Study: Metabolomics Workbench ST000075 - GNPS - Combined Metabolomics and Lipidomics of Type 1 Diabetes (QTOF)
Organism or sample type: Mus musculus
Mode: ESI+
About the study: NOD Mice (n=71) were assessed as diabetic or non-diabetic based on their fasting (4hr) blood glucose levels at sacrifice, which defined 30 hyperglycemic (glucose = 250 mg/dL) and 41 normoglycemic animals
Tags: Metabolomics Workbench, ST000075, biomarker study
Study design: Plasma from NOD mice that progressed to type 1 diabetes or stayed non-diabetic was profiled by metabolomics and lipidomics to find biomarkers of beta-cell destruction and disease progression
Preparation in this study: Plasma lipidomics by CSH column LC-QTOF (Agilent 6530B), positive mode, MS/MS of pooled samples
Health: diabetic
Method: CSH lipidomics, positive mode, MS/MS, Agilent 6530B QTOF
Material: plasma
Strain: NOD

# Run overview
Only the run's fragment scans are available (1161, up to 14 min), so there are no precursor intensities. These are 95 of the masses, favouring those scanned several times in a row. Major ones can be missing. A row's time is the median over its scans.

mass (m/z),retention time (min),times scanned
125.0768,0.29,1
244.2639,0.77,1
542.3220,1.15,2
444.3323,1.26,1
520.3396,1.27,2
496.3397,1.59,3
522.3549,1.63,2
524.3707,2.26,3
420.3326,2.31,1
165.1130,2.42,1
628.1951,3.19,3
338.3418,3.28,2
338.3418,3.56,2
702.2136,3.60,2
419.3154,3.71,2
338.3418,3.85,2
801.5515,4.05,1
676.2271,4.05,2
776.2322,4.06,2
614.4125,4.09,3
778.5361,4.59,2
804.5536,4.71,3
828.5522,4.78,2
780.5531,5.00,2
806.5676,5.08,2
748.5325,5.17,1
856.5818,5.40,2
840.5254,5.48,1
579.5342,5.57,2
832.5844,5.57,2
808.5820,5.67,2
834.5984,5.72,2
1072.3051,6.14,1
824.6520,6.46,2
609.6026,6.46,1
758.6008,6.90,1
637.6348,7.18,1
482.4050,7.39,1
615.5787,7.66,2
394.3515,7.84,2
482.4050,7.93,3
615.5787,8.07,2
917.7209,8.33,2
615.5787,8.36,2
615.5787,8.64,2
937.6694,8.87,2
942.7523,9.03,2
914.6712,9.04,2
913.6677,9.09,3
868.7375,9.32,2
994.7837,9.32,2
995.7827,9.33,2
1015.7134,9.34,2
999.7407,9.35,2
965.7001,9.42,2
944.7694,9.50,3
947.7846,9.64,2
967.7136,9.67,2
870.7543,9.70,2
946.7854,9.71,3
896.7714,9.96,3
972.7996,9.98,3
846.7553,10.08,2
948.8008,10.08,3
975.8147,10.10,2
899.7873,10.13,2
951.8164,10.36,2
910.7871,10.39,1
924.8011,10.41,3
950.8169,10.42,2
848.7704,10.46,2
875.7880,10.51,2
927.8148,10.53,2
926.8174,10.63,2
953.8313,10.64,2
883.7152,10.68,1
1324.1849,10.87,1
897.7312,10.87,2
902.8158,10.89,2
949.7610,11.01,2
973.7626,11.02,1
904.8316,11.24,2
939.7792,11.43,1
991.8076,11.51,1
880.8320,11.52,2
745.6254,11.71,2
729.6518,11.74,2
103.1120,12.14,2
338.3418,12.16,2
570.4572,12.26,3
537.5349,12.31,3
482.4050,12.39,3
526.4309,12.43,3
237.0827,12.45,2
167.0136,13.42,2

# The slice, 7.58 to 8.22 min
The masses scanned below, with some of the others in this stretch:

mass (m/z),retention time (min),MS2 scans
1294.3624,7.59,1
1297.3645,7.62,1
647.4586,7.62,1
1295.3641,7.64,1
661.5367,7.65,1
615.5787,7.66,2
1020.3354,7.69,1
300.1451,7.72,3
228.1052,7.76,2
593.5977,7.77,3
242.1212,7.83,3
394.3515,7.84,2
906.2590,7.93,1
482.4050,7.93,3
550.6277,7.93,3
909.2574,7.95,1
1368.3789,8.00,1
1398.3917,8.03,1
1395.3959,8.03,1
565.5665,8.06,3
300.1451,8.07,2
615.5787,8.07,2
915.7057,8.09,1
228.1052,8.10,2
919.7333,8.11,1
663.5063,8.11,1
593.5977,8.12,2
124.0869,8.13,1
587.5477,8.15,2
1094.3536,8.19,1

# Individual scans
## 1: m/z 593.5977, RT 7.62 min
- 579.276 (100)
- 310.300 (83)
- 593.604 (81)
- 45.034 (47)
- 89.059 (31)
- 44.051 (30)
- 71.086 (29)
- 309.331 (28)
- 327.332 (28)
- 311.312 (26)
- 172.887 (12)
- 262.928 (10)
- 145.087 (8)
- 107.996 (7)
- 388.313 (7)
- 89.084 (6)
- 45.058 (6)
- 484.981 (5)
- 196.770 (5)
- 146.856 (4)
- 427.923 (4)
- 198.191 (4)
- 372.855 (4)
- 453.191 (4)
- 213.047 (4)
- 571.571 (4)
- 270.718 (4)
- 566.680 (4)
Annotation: Low-mass fragments fit 71.086 C5H11+, 45.034 C2H5O+.

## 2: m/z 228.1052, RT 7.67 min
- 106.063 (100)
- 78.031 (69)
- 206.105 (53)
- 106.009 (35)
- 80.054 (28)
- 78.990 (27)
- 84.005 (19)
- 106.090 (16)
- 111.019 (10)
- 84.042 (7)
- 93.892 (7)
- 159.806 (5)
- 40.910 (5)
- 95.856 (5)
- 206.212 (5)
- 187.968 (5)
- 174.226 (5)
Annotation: Best ion formula, uncertain: C11H18NO2S+. This scan alone may not settle the call. Some main peaks are unassigned, so the spectrum may be mixed.

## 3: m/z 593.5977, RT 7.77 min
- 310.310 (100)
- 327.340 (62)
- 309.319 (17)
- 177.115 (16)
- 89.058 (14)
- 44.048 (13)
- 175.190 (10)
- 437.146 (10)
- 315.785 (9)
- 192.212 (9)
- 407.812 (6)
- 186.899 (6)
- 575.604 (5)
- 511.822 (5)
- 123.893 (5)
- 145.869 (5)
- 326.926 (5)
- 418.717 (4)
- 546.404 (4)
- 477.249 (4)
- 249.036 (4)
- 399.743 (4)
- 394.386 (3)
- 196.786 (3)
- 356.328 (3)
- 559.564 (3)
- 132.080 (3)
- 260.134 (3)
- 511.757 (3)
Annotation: C38H77N2O2+; most likely C38H76N2O2 as [M+H]+. No structure assigned.

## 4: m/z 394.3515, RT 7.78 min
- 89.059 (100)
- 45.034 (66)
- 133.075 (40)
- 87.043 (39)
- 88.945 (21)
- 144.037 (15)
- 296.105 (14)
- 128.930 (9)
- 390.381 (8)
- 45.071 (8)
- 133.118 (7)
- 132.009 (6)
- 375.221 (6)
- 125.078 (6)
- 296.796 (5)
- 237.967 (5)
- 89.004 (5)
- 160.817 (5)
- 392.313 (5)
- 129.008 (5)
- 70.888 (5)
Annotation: Low-mass fragments fit 133.075 C8H9N2+, 89.059 C4H9O2+, 87.043 C4H7O2+. Possible markers: 89.059 (polyethylene glycol unit).

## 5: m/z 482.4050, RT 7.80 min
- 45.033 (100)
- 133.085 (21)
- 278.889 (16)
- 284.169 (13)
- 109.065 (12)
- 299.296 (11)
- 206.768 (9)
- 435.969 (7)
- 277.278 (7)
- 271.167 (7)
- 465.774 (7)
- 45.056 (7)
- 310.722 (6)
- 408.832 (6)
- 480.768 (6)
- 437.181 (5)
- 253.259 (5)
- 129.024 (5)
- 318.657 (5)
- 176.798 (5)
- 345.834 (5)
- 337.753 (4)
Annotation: Low-mass fragments fit 109.065 C7H9O+, 45.033 C2H5O+.

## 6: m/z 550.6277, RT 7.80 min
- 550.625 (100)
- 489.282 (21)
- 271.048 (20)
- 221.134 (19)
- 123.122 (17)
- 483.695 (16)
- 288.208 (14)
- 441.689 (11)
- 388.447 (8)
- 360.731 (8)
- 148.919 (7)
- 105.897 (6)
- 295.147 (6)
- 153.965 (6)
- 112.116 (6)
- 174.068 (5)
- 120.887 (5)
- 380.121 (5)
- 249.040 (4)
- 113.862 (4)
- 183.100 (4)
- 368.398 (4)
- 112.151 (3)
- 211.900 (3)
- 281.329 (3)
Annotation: Best ion formula, uncertain: C38H80N+.

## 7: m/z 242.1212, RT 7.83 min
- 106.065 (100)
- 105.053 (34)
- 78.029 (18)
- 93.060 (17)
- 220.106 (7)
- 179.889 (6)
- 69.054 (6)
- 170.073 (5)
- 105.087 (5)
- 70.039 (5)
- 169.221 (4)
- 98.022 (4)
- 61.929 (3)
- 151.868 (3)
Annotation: C12H20NO2S+; most likely C12H19NO2S as [M+H]+. No structure assigned. This scan alone may not settle the call. Confidence 0.71.
Assigned peaks:
- 106.065: C7H8N+

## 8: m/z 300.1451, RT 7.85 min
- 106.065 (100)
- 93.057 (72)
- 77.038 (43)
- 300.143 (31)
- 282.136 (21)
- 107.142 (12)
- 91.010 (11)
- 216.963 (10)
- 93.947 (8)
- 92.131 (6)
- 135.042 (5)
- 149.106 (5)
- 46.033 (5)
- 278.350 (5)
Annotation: Candidate ion formulas, none certain: C14H22NO6+ 0.64. Top candidate: [M+H]+ of C14H21NO6. If C14H22NO6+: fragments: 106.065 C7H8N+, 77.038 C6H5+.

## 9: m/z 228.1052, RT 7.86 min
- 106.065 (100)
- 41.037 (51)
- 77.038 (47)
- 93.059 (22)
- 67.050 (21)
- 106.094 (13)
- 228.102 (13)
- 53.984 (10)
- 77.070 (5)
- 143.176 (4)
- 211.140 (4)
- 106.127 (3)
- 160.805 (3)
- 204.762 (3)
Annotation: C11H18NO2S+; most likely C11H17NO2S as [M+H]+. No structure assigned. Confidence 0.79.
Assigned peaks:
- 77.038: C6H5+
- 106.065: C7H8N+

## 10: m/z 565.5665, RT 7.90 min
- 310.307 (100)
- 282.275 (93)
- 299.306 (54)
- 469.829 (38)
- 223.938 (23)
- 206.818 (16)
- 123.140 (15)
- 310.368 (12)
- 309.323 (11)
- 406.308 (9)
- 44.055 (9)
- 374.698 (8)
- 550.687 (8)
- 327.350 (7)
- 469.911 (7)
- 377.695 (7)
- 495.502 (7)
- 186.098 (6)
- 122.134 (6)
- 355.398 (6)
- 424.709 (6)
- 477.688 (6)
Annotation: Best ion formula, uncertain: C36H73N2O2+. Some main peaks are unassigned, so the spectrum may be mixed.

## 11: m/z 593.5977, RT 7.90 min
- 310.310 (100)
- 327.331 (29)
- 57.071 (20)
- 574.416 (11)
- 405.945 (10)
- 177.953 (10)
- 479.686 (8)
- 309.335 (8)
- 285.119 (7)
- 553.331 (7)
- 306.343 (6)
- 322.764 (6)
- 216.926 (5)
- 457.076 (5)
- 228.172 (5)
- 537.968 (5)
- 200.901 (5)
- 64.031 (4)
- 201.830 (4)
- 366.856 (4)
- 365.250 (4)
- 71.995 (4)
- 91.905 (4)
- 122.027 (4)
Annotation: [M+H]+ of C38H76N2O2; a weak lead is CCCCCCCCCCCCCCCCCC(=O)NCCNC(=O)CCCCCCCCCCCCCCCCC or something close to it. Confidence 0.56.
Assigned peaks:
- 310.310: C20H40NO+

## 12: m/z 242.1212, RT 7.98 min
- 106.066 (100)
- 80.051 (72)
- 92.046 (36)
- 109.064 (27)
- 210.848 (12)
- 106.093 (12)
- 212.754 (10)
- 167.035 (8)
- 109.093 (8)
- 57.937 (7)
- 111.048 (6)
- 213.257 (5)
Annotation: Best ion formula, uncertain: C12H20NO2S+. This scan alone may not settle the call.

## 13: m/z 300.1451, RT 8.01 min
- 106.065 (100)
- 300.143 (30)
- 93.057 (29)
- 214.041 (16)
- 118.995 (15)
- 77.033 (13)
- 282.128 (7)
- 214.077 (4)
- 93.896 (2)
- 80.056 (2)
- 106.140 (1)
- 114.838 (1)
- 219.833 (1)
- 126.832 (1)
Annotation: Candidate ion formulas, none certain: C14H22NO6+ 0.12. Low-mass fragments fit 106.065 C7H8N+.

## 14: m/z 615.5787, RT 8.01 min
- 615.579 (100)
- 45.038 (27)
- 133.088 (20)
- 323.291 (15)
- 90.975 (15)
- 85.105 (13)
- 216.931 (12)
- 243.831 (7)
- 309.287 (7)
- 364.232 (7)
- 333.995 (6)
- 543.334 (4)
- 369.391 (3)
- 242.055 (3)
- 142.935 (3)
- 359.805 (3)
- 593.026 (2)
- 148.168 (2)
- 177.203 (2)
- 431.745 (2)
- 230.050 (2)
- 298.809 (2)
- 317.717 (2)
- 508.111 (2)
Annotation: Best ion formula, uncertain: C38H76N2NaO2+. Another ion of the same compound would help confirm this.

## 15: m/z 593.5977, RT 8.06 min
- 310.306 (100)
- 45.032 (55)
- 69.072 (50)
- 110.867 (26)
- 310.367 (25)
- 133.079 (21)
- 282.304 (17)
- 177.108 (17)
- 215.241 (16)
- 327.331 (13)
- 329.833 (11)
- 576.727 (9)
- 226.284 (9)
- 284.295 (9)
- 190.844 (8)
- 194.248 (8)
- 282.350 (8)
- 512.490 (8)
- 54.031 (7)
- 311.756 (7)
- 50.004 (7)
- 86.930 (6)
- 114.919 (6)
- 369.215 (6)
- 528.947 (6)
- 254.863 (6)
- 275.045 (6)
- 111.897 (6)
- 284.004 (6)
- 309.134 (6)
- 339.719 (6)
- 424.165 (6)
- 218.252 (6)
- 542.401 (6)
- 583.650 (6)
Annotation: C38H77N2O2+; most likely C38H76N2O2 as [M+H]+. No structure assigned. Some main peaks are unassigned, so the spectrum may be mixed.

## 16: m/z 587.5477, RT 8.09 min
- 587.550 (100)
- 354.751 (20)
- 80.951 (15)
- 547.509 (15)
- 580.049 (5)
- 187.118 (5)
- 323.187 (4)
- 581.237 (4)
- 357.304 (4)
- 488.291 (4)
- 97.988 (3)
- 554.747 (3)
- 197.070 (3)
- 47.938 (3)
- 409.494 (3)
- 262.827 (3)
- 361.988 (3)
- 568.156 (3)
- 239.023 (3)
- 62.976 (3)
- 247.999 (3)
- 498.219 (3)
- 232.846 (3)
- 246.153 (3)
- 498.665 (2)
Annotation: Best ion formula, uncertain: C36H72N2NaO2+. Another ion of the same compound would help confirm this.

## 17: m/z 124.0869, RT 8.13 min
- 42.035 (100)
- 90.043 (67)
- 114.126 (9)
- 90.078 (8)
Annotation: C6H10N3+; most likely C6H9N3 as [M+H]+. No structure assigned. Some main peaks are unassigned, so the spectrum may be mixed.

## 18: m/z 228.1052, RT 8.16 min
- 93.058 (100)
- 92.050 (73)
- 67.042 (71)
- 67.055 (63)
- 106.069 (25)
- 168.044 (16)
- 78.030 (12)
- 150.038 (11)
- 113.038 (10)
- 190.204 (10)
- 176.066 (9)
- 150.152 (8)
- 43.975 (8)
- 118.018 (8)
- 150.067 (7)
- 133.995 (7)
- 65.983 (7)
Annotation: Best ion formula, uncertain: C11H18NO2S+. Confidence 0.65.
Assigned peaks:
- 67.055: C5H7+
- 92.050: C6H6N+
- 93.058: C6H7N+•
- 106.069: C4H12NS+
- 113.038: C9H5+
- 150.038: C8H8NS+

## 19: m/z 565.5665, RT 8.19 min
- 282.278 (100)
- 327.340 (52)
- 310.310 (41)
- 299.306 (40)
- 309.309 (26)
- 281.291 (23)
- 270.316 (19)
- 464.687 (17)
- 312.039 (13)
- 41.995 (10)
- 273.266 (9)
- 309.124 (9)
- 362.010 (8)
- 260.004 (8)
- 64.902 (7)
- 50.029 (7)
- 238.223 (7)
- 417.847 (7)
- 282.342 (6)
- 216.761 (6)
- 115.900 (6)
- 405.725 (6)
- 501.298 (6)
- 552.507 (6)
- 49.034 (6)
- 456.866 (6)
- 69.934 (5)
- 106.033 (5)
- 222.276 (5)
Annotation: The ion is C36H73N2O2+. Confidence 0.90.
Structure candidates for C36H72N2O2 [M+H]+, most likely first:
- N-[2-(hexadecanoylamino)ethyl]octadecanamide, CCCCCCCCCCCCCCCCCC(=O)NCCNC(=O)CCCCCCCCCCCCCCC 0.33
- N-[4-(hexadecanoylamino)butyl]hexadecanamide, CCCCCCCCCCCCCCCC(=O)NCCCCNC(=O)CCCCCCCCCCCCCCC 0.17
- none of these 0.50
Assigned peaks:
- 270.316: C18H40N+
- 282.278: C18H36NO+
- 299.306: C18H39N2O+
- 310.310: C20H40NO+

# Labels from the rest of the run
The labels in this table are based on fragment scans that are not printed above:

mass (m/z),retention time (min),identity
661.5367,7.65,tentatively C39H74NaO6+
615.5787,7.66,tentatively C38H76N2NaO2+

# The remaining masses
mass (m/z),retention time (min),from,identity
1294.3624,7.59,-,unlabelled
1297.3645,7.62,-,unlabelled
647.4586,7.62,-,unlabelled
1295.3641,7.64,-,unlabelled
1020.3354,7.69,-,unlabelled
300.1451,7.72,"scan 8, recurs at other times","unlabelled (perhaps background, or a peak's tail)"
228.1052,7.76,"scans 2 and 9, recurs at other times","probably C11H17NO2S [M+H]+ (perhaps background, or a peak's tail)"
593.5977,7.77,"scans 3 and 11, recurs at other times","tentatively CCCCCCCCCCCCCCCCCC(=O)NCCNC(=O)CCCCCCCCCCCCCCCCC or an isomer, C38H76N2O2 [M+H]+, usually a lab contaminant (perhaps background, or a peak's tail)"
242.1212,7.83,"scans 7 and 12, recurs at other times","probably C12H19NO2S [M+H]+ (perhaps background, or a peak's tail)"
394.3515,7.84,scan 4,unlabelled
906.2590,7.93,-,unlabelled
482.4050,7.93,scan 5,unlabelled
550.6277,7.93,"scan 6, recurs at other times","tentatively C38H80N+ (perhaps background, or a peak's tail)"
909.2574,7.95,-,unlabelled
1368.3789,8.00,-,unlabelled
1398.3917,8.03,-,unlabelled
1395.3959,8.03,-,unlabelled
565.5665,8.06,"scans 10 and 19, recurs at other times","tentatively C36H73N2O2+ (the spectrum may be mixed) (perhaps background, or a peak's tail)"
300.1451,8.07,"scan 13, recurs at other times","unlabelled (perhaps background, or a peak's tail)"
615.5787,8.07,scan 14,tentatively C38H76N2NaO2+
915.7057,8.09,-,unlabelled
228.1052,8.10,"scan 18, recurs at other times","tentatively C11H18NO2S+ (perhaps background, or a peak's tail)"
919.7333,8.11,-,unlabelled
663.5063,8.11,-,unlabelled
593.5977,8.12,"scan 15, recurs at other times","probably C38H76N2O2 [M+H]+ (the spectrum may be mixed) (perhaps background, or a peak's tail)"
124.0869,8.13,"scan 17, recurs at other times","probably C6H9N3 [M+H]+ (the spectrum may be mixed) (perhaps background, or a peak's tail)"
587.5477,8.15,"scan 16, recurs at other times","tentatively C36H72N2NaO2+ (perhaps background, or a peak's tail)"
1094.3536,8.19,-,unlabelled